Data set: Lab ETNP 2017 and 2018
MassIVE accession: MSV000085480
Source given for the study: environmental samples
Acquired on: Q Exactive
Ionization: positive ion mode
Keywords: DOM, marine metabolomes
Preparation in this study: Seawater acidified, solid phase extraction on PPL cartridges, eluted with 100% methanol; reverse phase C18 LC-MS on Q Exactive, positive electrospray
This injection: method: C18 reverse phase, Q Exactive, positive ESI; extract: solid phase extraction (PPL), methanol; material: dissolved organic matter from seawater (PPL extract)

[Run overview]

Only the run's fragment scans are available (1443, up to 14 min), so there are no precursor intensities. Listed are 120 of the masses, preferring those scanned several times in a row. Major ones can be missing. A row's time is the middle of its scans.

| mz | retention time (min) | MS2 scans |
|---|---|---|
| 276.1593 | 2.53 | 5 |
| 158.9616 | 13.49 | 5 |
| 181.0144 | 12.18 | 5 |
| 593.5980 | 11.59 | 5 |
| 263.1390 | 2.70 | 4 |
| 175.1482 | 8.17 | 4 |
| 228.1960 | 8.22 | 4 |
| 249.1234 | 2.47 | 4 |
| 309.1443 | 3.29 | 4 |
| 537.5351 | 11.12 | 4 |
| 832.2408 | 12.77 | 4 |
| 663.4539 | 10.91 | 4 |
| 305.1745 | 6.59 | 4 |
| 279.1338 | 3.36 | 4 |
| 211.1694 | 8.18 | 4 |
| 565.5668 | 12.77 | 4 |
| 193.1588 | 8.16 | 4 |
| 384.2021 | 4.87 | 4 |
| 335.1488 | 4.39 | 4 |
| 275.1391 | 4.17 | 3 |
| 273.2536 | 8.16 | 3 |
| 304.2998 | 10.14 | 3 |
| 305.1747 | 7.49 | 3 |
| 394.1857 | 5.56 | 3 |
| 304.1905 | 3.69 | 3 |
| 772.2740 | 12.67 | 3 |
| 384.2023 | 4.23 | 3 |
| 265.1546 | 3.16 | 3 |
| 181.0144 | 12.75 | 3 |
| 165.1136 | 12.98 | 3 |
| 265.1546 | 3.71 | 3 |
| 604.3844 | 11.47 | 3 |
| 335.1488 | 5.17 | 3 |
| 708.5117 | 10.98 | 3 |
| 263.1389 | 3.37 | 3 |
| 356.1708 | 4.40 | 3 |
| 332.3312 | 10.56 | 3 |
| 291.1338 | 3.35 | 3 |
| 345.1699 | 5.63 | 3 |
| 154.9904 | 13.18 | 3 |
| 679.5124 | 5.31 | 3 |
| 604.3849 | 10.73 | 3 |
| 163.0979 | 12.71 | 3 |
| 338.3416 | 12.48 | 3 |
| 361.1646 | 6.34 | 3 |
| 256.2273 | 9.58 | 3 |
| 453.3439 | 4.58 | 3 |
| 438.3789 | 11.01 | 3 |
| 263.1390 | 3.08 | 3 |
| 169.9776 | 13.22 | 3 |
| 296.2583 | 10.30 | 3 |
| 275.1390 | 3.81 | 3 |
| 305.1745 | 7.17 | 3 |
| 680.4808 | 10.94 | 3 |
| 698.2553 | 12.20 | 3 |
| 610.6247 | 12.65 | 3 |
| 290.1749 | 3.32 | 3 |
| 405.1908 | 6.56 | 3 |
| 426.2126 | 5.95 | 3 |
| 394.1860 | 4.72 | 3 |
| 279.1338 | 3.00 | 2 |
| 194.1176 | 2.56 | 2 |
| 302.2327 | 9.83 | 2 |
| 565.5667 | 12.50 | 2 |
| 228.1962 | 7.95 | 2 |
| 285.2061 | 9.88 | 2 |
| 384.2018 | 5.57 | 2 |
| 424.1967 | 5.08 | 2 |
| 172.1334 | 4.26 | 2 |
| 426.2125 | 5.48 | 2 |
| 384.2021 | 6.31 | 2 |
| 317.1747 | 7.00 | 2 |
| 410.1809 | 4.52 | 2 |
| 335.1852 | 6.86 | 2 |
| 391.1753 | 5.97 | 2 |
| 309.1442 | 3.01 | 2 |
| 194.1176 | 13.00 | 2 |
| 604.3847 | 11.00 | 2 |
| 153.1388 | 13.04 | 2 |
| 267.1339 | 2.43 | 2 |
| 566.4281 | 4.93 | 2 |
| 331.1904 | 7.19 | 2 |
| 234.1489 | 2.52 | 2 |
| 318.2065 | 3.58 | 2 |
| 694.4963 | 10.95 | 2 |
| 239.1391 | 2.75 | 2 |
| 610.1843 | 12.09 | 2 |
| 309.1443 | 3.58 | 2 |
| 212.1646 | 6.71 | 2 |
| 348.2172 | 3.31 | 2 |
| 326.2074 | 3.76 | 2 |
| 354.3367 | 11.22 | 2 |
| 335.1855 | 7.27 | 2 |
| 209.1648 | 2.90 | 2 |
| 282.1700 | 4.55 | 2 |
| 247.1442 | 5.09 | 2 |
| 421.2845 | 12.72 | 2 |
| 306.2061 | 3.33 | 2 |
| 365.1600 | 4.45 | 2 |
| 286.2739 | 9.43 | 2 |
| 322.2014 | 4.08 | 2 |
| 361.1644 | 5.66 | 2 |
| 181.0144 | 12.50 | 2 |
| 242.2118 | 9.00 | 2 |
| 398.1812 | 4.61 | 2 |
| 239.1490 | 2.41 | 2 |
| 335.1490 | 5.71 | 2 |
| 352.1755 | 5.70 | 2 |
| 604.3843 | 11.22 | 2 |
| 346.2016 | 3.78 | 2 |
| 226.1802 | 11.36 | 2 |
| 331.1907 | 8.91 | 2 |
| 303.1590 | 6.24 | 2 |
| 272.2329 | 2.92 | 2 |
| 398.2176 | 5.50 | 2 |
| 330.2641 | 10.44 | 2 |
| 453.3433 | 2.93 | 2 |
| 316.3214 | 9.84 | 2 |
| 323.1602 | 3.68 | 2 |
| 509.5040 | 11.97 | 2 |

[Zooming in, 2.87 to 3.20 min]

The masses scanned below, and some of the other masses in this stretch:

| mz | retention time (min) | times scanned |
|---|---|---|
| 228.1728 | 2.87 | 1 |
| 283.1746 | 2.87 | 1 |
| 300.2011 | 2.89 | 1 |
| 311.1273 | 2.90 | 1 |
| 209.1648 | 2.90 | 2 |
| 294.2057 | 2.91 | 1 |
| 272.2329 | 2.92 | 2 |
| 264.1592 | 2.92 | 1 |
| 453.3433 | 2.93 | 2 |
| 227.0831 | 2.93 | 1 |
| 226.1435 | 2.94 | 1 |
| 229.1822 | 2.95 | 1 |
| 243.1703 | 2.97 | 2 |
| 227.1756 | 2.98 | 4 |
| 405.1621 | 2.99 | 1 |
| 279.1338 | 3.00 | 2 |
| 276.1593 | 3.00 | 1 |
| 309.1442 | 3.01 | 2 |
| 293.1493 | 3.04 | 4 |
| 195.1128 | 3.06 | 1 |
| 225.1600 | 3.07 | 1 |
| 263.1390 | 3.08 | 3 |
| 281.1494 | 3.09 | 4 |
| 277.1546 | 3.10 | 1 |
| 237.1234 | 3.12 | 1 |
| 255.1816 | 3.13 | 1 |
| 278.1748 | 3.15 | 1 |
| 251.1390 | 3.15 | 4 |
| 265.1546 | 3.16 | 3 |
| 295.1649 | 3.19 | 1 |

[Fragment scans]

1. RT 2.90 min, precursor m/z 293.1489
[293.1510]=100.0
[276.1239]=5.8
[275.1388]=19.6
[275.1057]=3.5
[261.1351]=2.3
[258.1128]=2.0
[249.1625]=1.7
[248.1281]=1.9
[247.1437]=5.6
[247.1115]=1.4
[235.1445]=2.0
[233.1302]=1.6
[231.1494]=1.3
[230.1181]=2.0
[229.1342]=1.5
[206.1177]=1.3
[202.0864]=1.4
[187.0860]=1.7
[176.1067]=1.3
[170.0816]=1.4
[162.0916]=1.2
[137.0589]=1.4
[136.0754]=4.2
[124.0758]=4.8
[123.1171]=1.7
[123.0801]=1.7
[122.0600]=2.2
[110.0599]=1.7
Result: The ion is C15H21N2O4+.
Chance of each structure for C15H20N2O4 [M+H]+: Bripiodionen, CC(C)C1OC(=C2C(=O)C(CC(N)=O)N=C2O)C=CC1C 7%; Epiderstatin, CC1CC(C)C(O)=NC1=CC(=O)CC1CC(=O)N=C(O)C1 4%; not listed 89%
Assigned peaks: 293.1510 = C15H21N2O4+ precursor; 276.1239 = C15H18NO4+; 275.1388 = C15H19N2O3+; 258.1128 = C15H16NO3+; 248.1281 = C14H18NO3+; 247.1437 = C14H19N2O2+; 235.1445 = C13H19N2O2+; 231.1494 = C14H19N2O+; 230.1181 = C14H16NO2+; 229.1342 = C14H17N2O+; 206.1177 = C12H16NO2+; 202.0864 = C12H12NO2+; 187.0860 = C11H11N2O+; 176.1067 = C11H14NO+; 170.0816 = C8H12NO3+; 162.0916 = C10H12NO+; 137.0589 = C8H9O2+; 136.0754 = C8H10NO+; 124.0758 = C7H10NO+; 123.1171 = C9H15+; 123.0801 = C8H11O+; 122.0600 = C7H8NO+; 110.0599 = C6H8NO+

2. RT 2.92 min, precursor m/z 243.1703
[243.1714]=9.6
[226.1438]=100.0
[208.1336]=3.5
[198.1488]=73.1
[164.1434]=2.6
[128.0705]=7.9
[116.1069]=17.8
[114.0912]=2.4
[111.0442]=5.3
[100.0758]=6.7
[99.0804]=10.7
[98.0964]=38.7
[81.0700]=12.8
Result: The ion is C12H23N2O3+.
Chance of each structure for C12H22N2O3 [M+H]+: NC(=O)CCCCC(=O)NCCCCCC=O (in silico) 11%; not listed 89%
Assigned peaks: 243.1714 = C12H23N2O3+ precursor; 226.1438 = C12H20NO3+; 198.1488 = C11H20NO2+; 128.0705 = C6H10NO2+; 116.1069 = C6H14NO+; 111.0442 = C6H7O2+; 100.0758 = C5H10NO+; 99.0804 = C6H11O+; 98.0964 = C6H12N+; 81.0700 = C6H9+

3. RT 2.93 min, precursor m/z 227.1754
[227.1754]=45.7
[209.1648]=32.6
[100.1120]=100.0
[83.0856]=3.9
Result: The ion is C12H23N2O2+.
Assigned peaks: 227.1754 = C12H23N2O2+ precursor; 209.1648 = C12H21N2O+; 100.1120 = C6H14N+

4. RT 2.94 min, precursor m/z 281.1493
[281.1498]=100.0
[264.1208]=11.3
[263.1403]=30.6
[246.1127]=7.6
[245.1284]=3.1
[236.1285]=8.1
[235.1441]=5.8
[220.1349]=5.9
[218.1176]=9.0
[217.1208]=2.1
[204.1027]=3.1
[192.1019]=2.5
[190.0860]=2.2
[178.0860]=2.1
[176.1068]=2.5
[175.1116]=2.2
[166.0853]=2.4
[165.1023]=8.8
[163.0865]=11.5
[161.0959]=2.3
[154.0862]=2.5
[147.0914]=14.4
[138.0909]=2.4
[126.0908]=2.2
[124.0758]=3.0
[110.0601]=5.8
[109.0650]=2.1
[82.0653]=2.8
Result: Tentative composition C14H21N2O4+.
Assigned peaks: 281.1498 = C14H21N2O4+ precursor; 246.1127 = C14H16NO3+; 245.1284 = C14H17N2O2+; 236.1285 = C13H18NO3+; 235.1441 = C13H19N2O2+; 218.1176 = C13H16NO2+; 204.1027 = C12H14NO2+; 192.1019 = C11H14NO2+; 190.0860 = C11H12NO2+; 178.0860 = C10H12NO2+; 176.1068 = C11H14NO+; 175.1116 = C12H15O+; 165.1023 = C9H13N2O+; 163.0865 = C9H11N2O+; 161.0959 = C11H13O+; 154.0862 = C8H12NO2+; 147.0914 = C9H11N2+; 138.0909 = C8H12NO+; 126.0908 = C7H12NO+; 124.0758 = C7H10NO+; 110.0601 = C6H8NO+; 109.0650 = C7H9O+; 82.0653 = C5H8N+

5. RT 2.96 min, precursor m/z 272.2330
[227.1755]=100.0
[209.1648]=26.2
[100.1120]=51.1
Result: Neutral losses: C2H7N to 227.1755. Tentative formulas, best first: C14H30N3O2+ 0.69. Top candidate: [M+H]+ of C14H29N3O2. Under C14H30N3O2+: fragments: 227.1755 C12H23N2O2+, 209.1648 C12H21N2O+, 100.1120 C6H14N+.

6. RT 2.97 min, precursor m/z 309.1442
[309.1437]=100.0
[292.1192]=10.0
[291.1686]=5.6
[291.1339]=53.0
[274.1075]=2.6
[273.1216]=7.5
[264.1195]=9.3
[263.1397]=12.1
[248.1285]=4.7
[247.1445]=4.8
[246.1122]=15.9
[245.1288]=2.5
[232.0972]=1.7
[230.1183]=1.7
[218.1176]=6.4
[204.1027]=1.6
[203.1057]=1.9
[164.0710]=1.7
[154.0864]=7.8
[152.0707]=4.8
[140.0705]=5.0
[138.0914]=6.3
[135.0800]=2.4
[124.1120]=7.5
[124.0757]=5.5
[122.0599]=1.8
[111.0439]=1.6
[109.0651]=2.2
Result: The ion is C15H21N2O5+.
Assigned peaks: 309.1437 = C15H21N2O5+ precursor; 291.1339 = C15H19N2O4+; 274.1075 = C15H16NO4+; 263.1397 = C14H19N2O3+; 248.1285 = C14H18NO3+; 247.1445 = C14H19N2O2+; 246.1122 = C14H16NO3+; 245.1288 = C14H17N2O2+; 218.1176 = C13H16NO2+; 154.0864 = C8H12NO2+; 152.0707 = C8H10NO2+; 140.0705 = C7H10NO2+; 138.0914 = C8H12NO+; 135.0800 = C9H11O+; 124.1120 = C8H14N+; 124.0757 = C7H10NO+; 109.0651 = C7H9O+

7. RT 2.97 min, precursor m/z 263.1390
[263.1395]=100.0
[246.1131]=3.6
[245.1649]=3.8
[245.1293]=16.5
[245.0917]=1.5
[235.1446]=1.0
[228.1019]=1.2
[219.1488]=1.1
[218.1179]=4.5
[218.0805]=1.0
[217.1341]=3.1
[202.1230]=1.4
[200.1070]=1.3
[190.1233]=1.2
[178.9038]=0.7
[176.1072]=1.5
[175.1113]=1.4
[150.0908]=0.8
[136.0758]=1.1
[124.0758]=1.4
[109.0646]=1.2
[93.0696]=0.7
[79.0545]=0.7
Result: The ion is C14H19N2O3+.
Assigned peaks: 263.1395 = C14H19N2O3+ precursor; 246.1131 = C14H16NO3+; 245.1293 = C14H17N2O2+; 235.1446 = C13H19N2O2+; 228.1019 = C14H14NO2+; 219.1488 = C13H19N2O+; 218.1179 = C13H16NO2+; 218.0805 = C12H12NO3+; 217.1341 = C13H17N2O+; 202.1230 = C13H16NO+; 200.1070 = C13H14NO+; 190.1233 = C12H16NO+; 176.1072 = C11H14NO+; 175.1113 = C12H15O+; 150.0908 = C9H12NO+; 136.0758 = C8H10NO+; 124.0758 = C7H10NO+; 109.0646 = C7H9O+; 93.0696 = C7H9+; 79.0545 = C6H7+

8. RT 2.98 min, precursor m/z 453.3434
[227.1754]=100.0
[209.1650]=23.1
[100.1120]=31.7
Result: The ion is C24H45N4O4+.
Assigned peaks: 227.1754 = C12H23N2O2+; 209.1650 = C12H21N2O+; 100.1120 = C6H14N+

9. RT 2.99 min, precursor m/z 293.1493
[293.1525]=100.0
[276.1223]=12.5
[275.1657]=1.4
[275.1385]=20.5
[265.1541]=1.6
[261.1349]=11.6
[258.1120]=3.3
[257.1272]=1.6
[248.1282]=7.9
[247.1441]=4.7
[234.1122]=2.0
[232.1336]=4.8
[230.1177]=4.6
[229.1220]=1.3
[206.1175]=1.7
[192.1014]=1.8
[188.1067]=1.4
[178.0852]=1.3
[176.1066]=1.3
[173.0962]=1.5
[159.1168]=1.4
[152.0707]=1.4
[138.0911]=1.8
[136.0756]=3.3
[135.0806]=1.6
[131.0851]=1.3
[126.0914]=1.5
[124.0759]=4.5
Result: Neutral losses: NH3 to 276.1223, H2O to 275.1385, CH3NO to 248.1282, CH2O2 to 247.1441. Fragments with one fitting formula: 159.1168 C12H15+, 152.0707 C8H10NO2+, 138.0911 C8H12NO+, 136.0756 C8H10NO+, 135.0806 C9H11O+, 131.0851 C10H11+, 126.0914 C7H12NO+, 124.0759 C7H10NO+.

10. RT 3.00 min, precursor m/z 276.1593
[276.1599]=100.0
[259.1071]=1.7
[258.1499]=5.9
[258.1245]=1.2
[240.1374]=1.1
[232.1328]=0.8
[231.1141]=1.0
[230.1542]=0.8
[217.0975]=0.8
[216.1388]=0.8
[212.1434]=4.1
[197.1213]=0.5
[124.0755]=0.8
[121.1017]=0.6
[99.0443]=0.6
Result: C16H22NO3+; most likely C16H21NO3 as [M+H]+. No structure assigned.
Chance of each structure for C16H21NO3 [M+H]+: O=C1CC2=C(CCCN3CCC4=CCC(O)CC423)CO1 10%; Annotine, CC12CC34C5CCCN3CC=CC4(O)C1CC5OC2=O 9%; Annotinine, CC1CC23C4CCCN2CC2OC2C13C1CC4OC1=O 6%; not listed 75%
Assigned peaks: 276.1599 = C16H22NO3+ precursor; 258.1499 = C16H20NO2+; 258.1245 = C16H18O3+•; 240.1374 = C16H18NO+; 232.1328 = C14H18NO2+; 230.1542 = C15H20NO+; 216.1388 = C14H18NO+; 212.1434 = C15H18N+; 124.0755 = C7H10NO+; 121.1017 = C9H13+; 99.0443 = C5H7O2+

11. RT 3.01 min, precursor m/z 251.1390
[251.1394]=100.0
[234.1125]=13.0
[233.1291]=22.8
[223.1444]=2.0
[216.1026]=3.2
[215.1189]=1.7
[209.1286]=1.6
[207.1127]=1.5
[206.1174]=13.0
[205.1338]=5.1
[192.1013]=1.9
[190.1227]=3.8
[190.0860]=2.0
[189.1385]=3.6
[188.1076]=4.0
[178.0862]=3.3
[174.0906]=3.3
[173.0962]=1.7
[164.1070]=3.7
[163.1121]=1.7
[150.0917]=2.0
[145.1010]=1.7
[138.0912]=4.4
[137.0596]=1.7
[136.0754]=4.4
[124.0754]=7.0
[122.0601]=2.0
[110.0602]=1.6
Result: The ion is C13H19N2O3+.
Assigned peaks: 251.1394 = C13H19N2O3+ precursor; 234.1125 = C13H16NO3+; 233.1291 = C13H17N2O2+; 223.1444 = C12H19N2O2+; 216.1026 = C13H14NO2+; 215.1189 = C13H15N2O+; 209.1286 = C11H17N2O2+; 207.1127 = C11H15N2O2+; 206.1174 = C12H16NO2+; 205.1338 = C12H17N2O+; 192.1013 = C11H14NO2+; 190.1227 = C12H16NO+; 190.0860 = C11H12NO2+; 189.1385 = C12H17N2+; 188.1076 = C12H14NO+; 178.0862 = C10H12NO2+; 174.0906 = C11H12NO+; 173.0962 = C12H13O+; 164.1070 = C10H14NO+; 163.1121 = C11H15O+; 150.0917 = C9H12NO+; 145.1010 = C11H13+; 138.0912 = C8H12NO+; 137.0596 = C8H9O2+; 136.0754 = C8H10NO+; 124.0754 = C7H10NO+; 122.0601 = C7H8NO+; 110.0602 = C6H8NO+

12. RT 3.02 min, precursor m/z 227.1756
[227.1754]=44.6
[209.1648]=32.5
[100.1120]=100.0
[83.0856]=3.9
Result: The ion is C12H23N2O2+.
Assigned peaks: 227.1754 = C12H23N2O2+ precursor; 209.1648 = C12H21N2O+; 100.1120 = C6H14N+

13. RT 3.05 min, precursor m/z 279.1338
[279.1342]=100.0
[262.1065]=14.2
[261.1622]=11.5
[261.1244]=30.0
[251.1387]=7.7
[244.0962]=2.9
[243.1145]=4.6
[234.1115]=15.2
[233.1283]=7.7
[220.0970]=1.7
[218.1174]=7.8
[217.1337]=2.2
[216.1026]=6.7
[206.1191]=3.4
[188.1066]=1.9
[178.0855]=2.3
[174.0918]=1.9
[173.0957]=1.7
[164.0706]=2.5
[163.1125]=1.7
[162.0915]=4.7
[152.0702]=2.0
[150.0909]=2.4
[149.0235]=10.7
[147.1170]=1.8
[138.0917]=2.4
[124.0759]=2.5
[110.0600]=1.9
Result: Tentative composition C14H19N2O4+.
Assigned peaks: 279.1342 = C14H19N2O4+ precursor; 262.1065 = C14H16NO4+; 261.1244 = C14H17N2O3+; 251.1387 = C13H19N2O3+; 244.0962 = C14H14NO3+; 233.1283 = C13H17N2O2+; 220.0970 = C12H14NO3+; 218.1174 = C13H16NO2+; 217.1337 = C13H17N2O+; 216.1026 = C13H14NO2+; 188.1066 = C12H14NO+; 178.0855 = C10H12NO2+; 174.0918 = C11H12NO+; 173.0957 = C12H13O+; 164.0706 = C9H10NO2+; 163.1125 = C11H15O+; 162.0915 = C10H12NO+; 152.0702 = C8H10NO2+; 150.0909 = C9H12NO+; 149.0235 = C8H5O3+; 147.1170 = C11H15+; 138.0917 = C8H12NO+; 124.0759 = C7H10NO+; 110.0600 = C6H8NO+

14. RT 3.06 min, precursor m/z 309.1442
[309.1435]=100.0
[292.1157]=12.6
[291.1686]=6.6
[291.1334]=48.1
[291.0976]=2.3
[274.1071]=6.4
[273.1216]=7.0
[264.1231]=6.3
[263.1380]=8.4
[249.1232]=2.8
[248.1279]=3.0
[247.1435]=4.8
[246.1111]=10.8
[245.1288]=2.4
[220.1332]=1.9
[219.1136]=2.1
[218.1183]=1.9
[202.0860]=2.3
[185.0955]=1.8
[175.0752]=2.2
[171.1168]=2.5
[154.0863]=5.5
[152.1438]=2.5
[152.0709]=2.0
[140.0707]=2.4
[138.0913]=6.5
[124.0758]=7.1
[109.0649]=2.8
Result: The ion is C15H21N2O5+.
Assigned peaks: 309.1435 = C15H21N2O5+ precursor; 291.1334 = C15H19N2O4+; 274.1071 = C15H16NO4+; 264.1231 = C14H18NO4+; 249.1232 = C13H17N2O3+; 248.1279 = C14H18NO3+; 247.1435 = C14H19N2O2+; 245.1288 = C14H17N2O2+; 220.1332 = C13H18NO2+; 219.1136 = C12H15N2O2+; 218.1183 = C13H16NO2+; 202.0860 = C12H12NO2+; 175.0752 = C11H11O2+; 171.1168 = C13H15+; 154.0863 = C8H12NO2+; 152.1438 = C10H18N+; 152.0709 = C8H10NO2+; 140.0707 = C7H10NO2+; 138.0913 = C8H12NO+; 124.0758 = C7H10NO+; 109.0649 = C7H9O+

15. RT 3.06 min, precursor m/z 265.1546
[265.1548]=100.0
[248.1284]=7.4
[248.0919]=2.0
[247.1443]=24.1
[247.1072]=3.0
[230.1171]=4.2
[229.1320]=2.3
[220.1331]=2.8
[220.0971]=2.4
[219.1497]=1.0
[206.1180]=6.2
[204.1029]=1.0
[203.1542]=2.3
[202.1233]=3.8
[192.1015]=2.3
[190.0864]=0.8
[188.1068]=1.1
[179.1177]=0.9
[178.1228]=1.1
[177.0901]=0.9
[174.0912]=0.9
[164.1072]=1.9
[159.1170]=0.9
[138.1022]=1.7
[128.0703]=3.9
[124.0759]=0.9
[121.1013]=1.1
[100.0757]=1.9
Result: The ion is C14H21N2O3+.
Assigned peaks: 265.1548 = C14H21N2O3+ precursor; 248.1284 = C14H18NO3+; 247.1443 = C14H19N2O2+; 230.1171 = C14H16NO2+; 220.1331 = C13H18NO2+; 220.0971 = C12H14NO3+; 219.1497 = C13H19N2O+; 206.1180 = C12H16NO2+; 204.1029 = C12H14NO2+; 203.1542 = C13H19N2+; 202.1233 = C13H16NO+; 192.1015 = C11H14NO2+; 188.1068 = C12H14NO+; 178.1228 = C11H16NO+; 164.1072 = C10H14NO+; 128.0703 = C6H10NO2+; 121.1013 = C9H13+; 100.0757 = C5H10NO+

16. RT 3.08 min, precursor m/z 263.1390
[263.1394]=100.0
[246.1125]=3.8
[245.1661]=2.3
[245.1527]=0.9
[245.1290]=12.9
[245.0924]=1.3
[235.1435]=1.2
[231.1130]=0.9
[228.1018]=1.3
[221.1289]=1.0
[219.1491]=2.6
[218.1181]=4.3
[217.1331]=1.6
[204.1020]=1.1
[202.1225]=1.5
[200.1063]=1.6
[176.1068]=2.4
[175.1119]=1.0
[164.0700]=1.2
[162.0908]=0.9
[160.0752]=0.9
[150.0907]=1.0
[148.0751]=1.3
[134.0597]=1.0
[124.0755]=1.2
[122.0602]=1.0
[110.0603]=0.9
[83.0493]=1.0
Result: The ion is C14H19N2O3+.
Assigned peaks: 263.1394 = C14H19N2O3+ precursor; 246.1125 = C14H16NO3+; 245.1290 = C14H17N2O2+; 235.1435 = C13H19N2O2+; 231.1130 = C13H15N2O2+; 228.1018 = C14H14NO2+; 221.1289 = C12H17N2O2+; 219.1491 = C13H19N2O+; 218.1181 = C13H16NO2+; 217.1331 = C13H17N2O+; 204.1020 = C12H14NO2+; 202.1225 = C13H16NO+; 200.1063 = C13H14NO+; 176.1068 = C11H14NO+; 175.1119 = C12H15O+; 164.0700 = C9H10NO2+; 162.0908 = C10H12NO+; 160.0752 = C10H10NO+; 150.0907 = C9H12NO+; 148.0751 = C9H10NO+; 134.0597 = C8H8NO+; 124.0755 = C7H10NO+; 122.0602 = C7H8NO+; 110.0603 = C6H8NO+; 83.0493 = C5H7O+

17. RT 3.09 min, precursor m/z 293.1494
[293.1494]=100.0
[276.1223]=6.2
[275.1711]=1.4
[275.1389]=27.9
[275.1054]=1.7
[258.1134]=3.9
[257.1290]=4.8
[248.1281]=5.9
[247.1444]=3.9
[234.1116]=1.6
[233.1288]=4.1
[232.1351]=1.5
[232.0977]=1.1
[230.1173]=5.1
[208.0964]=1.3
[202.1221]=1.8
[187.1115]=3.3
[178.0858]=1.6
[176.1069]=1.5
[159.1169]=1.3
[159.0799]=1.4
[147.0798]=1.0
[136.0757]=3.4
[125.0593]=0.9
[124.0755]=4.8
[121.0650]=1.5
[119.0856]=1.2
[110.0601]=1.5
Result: The ion is C15H21N2O4+.
Chance of each structure for C15H20N2O4 [M+H]+: Bripiodionen, CC(C)C1OC(=C2C(=O)C(CC(N)=O)N=C2O)C=CC1C 8%; Epiderstatin, CC1CC(C)C(O)=NC1=CC(=O)CC1CC(=O)N=C(O)C1 4%; not listed 88%
Assigned peaks: 293.1494 = C15H21N2O4+ precursor; 276.1223 = C15H18NO4+; 275.1389 = C15H19N2O3+; 258.1134 = C15H16NO3+; 257.1290 = C15H17N2O2+; 248.1281 = C14H18NO3+; 247.1444 = C14H19N2O2+; 234.1116 = C13H16NO3+; 233.1288 = C13H17N2O2+; 230.1173 = C14H16NO2+; 208.0964 = C11H14NO3+; 202.1221 = C13H16NO+; 187.1115 = C13H15O+; 178.0858 = C10H12NO2+; 176.1069 = C11H14NO+; 159.1169 = C12H15+; 159.0799 = C11H11O+; 136.0757 = C8H10NO+; 124.0755 = C7H10NO+; 121.0650 = C8H9O+; 119.0856 = C9H11+; 110.0601 = C6H8NO+

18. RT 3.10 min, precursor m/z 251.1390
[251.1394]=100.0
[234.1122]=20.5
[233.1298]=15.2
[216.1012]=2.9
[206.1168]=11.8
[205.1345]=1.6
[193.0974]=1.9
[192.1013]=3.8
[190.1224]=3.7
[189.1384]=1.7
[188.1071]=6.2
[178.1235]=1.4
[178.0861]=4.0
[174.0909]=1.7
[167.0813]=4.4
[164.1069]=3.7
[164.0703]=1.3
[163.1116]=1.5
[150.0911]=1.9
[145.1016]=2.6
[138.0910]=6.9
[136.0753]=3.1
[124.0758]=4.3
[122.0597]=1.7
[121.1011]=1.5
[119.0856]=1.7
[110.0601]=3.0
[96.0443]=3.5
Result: C13H19N2O3+; most likely C13H18N2O3 as [M+H]+. No structure assigned.
Assigned peaks: 251.1394 = C13H19N2O3+ precursor; 234.1122 = C13H16NO3+; 216.1012 = C13H14NO2+; 206.1168 = C12H16NO2+; 205.1345 = C12H17N2O+; 193.0974 = C10H13N2O2+; 192.1013 = C11H14NO2+; 190.1224 = C12H16NO+; 189.1384 = C12H17N2+; 188.1071 = C12H14NO+; 178.1235 = C11H16NO+; 178.0861 = C10H12NO2+; 174.0909 = C11H12NO+; 167.0813 = C8H11N2O2+; 164.1069 = C10H14NO+; 164.0703 = C9H10NO2+; 163.1116 = C11H15O+; 150.0911 = C9H12NO+; 145.1016 = C11H13+; 138.0910 = C8H12NO+; 136.0753 = C8H10NO+; 124.0758 = C7H10NO+; 122.0597 = C7H8NO+; 121.1011 = C9H13+; 119.0856 = C9H11+; 110.0601 = C6H8NO+; 96.0443 = C5H6NO+

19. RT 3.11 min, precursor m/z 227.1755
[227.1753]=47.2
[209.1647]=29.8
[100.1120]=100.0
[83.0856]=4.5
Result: The ion is C12H23N2O2+.
Assigned peaks: 227.1753 = C12H23N2O2+ precursor; 209.1647 = C12H21N2O+; 100.1120 = C6H14N+; 83.0856 = C6H11+

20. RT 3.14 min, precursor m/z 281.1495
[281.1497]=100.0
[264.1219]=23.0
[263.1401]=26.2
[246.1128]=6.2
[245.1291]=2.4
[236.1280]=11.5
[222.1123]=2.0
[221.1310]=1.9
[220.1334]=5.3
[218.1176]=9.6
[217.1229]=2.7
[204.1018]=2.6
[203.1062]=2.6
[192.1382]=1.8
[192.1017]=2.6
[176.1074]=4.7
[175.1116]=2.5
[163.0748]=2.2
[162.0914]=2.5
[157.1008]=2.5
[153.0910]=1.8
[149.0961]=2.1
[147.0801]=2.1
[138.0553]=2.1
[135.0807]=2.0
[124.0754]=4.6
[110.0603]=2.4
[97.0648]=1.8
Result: Tentative composition C14H21N2O4+.
Assigned peaks: 281.1497 = C14H21N2O4+ precursor; 263.1401 = C14H19N2O3+; 246.1128 = C14H16NO3+; 245.1291 = C14H17N2O2+; 236.1280 = C13H18NO3+; 222.1123 = C12H16NO3+; 220.1334 = C13H18NO2+; 218.1176 = C13H16NO2+; 204.1018 = C12H14NO2+; 203.1062 = C13H15O2+; 192.1382 = C12H18NO+; 192.1017 = C11H14NO2+; 176.1074 = C11H14NO+; 175.1116 = C12H15O+; 163.0748 = C10H11O2+; 162.0914 = C10H12NO+; 157.1008 = C12H13+; 153.0910 = C9H13O2+; 149.0961 = C10H13O+; 147.0801 = C10H11O+; 138.0553 = C7H8NO2+; 135.0807 = C9H11O+; 124.0754 = C7H10NO+; 110.0603 = C6H8NO+; 97.0648 = C6H9O+

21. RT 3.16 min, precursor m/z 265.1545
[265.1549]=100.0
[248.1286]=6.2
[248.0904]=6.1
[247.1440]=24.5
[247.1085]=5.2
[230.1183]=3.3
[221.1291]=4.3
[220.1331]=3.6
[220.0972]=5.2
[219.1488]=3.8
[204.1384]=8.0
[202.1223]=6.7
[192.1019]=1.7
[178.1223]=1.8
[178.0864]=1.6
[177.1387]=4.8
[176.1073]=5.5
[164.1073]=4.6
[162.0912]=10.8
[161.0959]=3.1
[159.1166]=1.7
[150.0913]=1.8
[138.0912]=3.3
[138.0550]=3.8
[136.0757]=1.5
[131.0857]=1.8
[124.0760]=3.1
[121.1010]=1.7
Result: The ion is C14H21N2O3+.
Assigned peaks: 265.1549 = C14H21N2O3+ precursor; 248.1286 = C14H18NO3+; 247.1440 = C14H19N2O2+; 230.1183 = C14H16NO2+; 221.1291 = C12H17N2O2+; 220.1331 = C13H18NO2+; 220.0972 = C12H14NO3+; 219.1488 = C13H19N2O+; 204.1384 = C13H18NO+; 202.1223 = C13H16NO+; 192.1019 = C11H14NO2+; 178.1223 = C11H16NO+; 178.0864 = C10H12NO2+; 177.1387 = C11H17N2+; 176.1073 = C11H14NO+; 164.1073 = C10H14NO+; 162.0912 = C10H12NO+; 161.0959 = C11H13O+; 159.1166 = C12H15+; 150.0913 = C9H12NO+; 138.0912 = C8H12NO+; 138.0550 = C7H8NO2+; 136.0757 = C8H10NO+; 131.0857 = C10H11+; 124.0760 = C7H10NO+; 121.1010 = C9H13+

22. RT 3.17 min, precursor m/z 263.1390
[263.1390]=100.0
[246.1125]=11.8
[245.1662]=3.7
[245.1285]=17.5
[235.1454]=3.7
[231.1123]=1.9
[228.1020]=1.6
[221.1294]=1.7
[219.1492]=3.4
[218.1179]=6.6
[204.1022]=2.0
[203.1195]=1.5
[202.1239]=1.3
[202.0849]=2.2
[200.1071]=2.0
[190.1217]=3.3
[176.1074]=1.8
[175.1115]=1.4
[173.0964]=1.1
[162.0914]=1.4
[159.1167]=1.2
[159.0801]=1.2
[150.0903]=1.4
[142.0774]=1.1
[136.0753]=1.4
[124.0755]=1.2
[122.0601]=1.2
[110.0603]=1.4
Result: The ion is C14H19N2O3+.
Assigned peaks: 263.1390 = C14H19N2O3+ precursor; 246.1125 = C14H16NO3+; 245.1285 = C14H17N2O2+; 231.1123 = C13H15N2O2+; 228.1020 = C14H14NO2+; 221.1294 = C12H17N2O2+; 219.1492 = C13H19N2O+; 218.1179 = C13H16NO2+; 204.1022 = C12H14NO2+; 200.1071 = C13H14NO+; 190.1217 = C12H16NO+; 176.1074 = C11H14NO+; 175.1115 = C12H15O+; 173.0964 = C12H13O+; 162.0914 = C10H12NO+; 159.1167 = C12H15+; 159.0801 = C11H11O+; 136.0753 = C8H10NO+; 124.0755 = C7H10NO+; 122.0601 = C7H8NO+; 110.0603 = C6H8NO+

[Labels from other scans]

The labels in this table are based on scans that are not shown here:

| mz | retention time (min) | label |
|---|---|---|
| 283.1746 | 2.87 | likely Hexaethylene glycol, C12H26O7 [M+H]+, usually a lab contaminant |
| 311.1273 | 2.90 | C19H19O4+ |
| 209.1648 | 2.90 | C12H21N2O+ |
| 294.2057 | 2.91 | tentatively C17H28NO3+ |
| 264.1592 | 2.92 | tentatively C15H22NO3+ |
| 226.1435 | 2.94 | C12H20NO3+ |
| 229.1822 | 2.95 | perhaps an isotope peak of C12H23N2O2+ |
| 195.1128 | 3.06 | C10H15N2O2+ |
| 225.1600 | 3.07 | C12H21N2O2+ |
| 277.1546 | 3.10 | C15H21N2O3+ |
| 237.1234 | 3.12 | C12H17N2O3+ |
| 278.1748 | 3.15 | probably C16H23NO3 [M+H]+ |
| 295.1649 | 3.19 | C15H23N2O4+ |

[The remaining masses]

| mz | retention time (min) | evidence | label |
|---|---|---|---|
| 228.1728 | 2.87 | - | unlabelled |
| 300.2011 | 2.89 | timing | probably [M+NH4]+ of the molecule that gives 283.1746 (likely Hexaethylene glycol), usually a lab contaminant |
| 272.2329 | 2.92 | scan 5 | unlabelled |
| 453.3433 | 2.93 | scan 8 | C24H45N4O4+ |
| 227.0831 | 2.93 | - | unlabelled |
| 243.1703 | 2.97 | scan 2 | C12H23N2O3+ |
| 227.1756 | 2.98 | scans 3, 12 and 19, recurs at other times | C12H23N2O2+ (perhaps background, or a peak's tail) |
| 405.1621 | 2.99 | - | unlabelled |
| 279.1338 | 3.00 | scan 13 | tentatively C14H19N2O4+ |
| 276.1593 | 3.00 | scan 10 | probably C16H21NO3 [M+H]+ |
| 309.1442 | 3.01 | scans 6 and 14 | C15H21N2O5+ |
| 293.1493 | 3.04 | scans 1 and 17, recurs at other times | C15H21N2O4+ (perhaps background, or a peak's tail) |
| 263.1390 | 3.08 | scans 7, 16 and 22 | C14H19N2O3+ |
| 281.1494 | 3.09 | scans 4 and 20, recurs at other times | tentatively C14H21N2O4+ (perhaps background, or a peak's tail) |
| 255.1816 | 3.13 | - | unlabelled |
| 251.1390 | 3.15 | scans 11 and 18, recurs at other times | probably C13H18N2O3 [M+H]+ (perhaps background, or a peak's tail) |
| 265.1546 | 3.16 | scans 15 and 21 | C14H21N2O3+ |

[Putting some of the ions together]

- At 2.87 min, 2 masses probably come from one molecule, likely Hexaethylene glycol (C12H26O7), usually a lab contaminant: 283.1746 [M+H]+ and 300.2011 [M+NH4]+.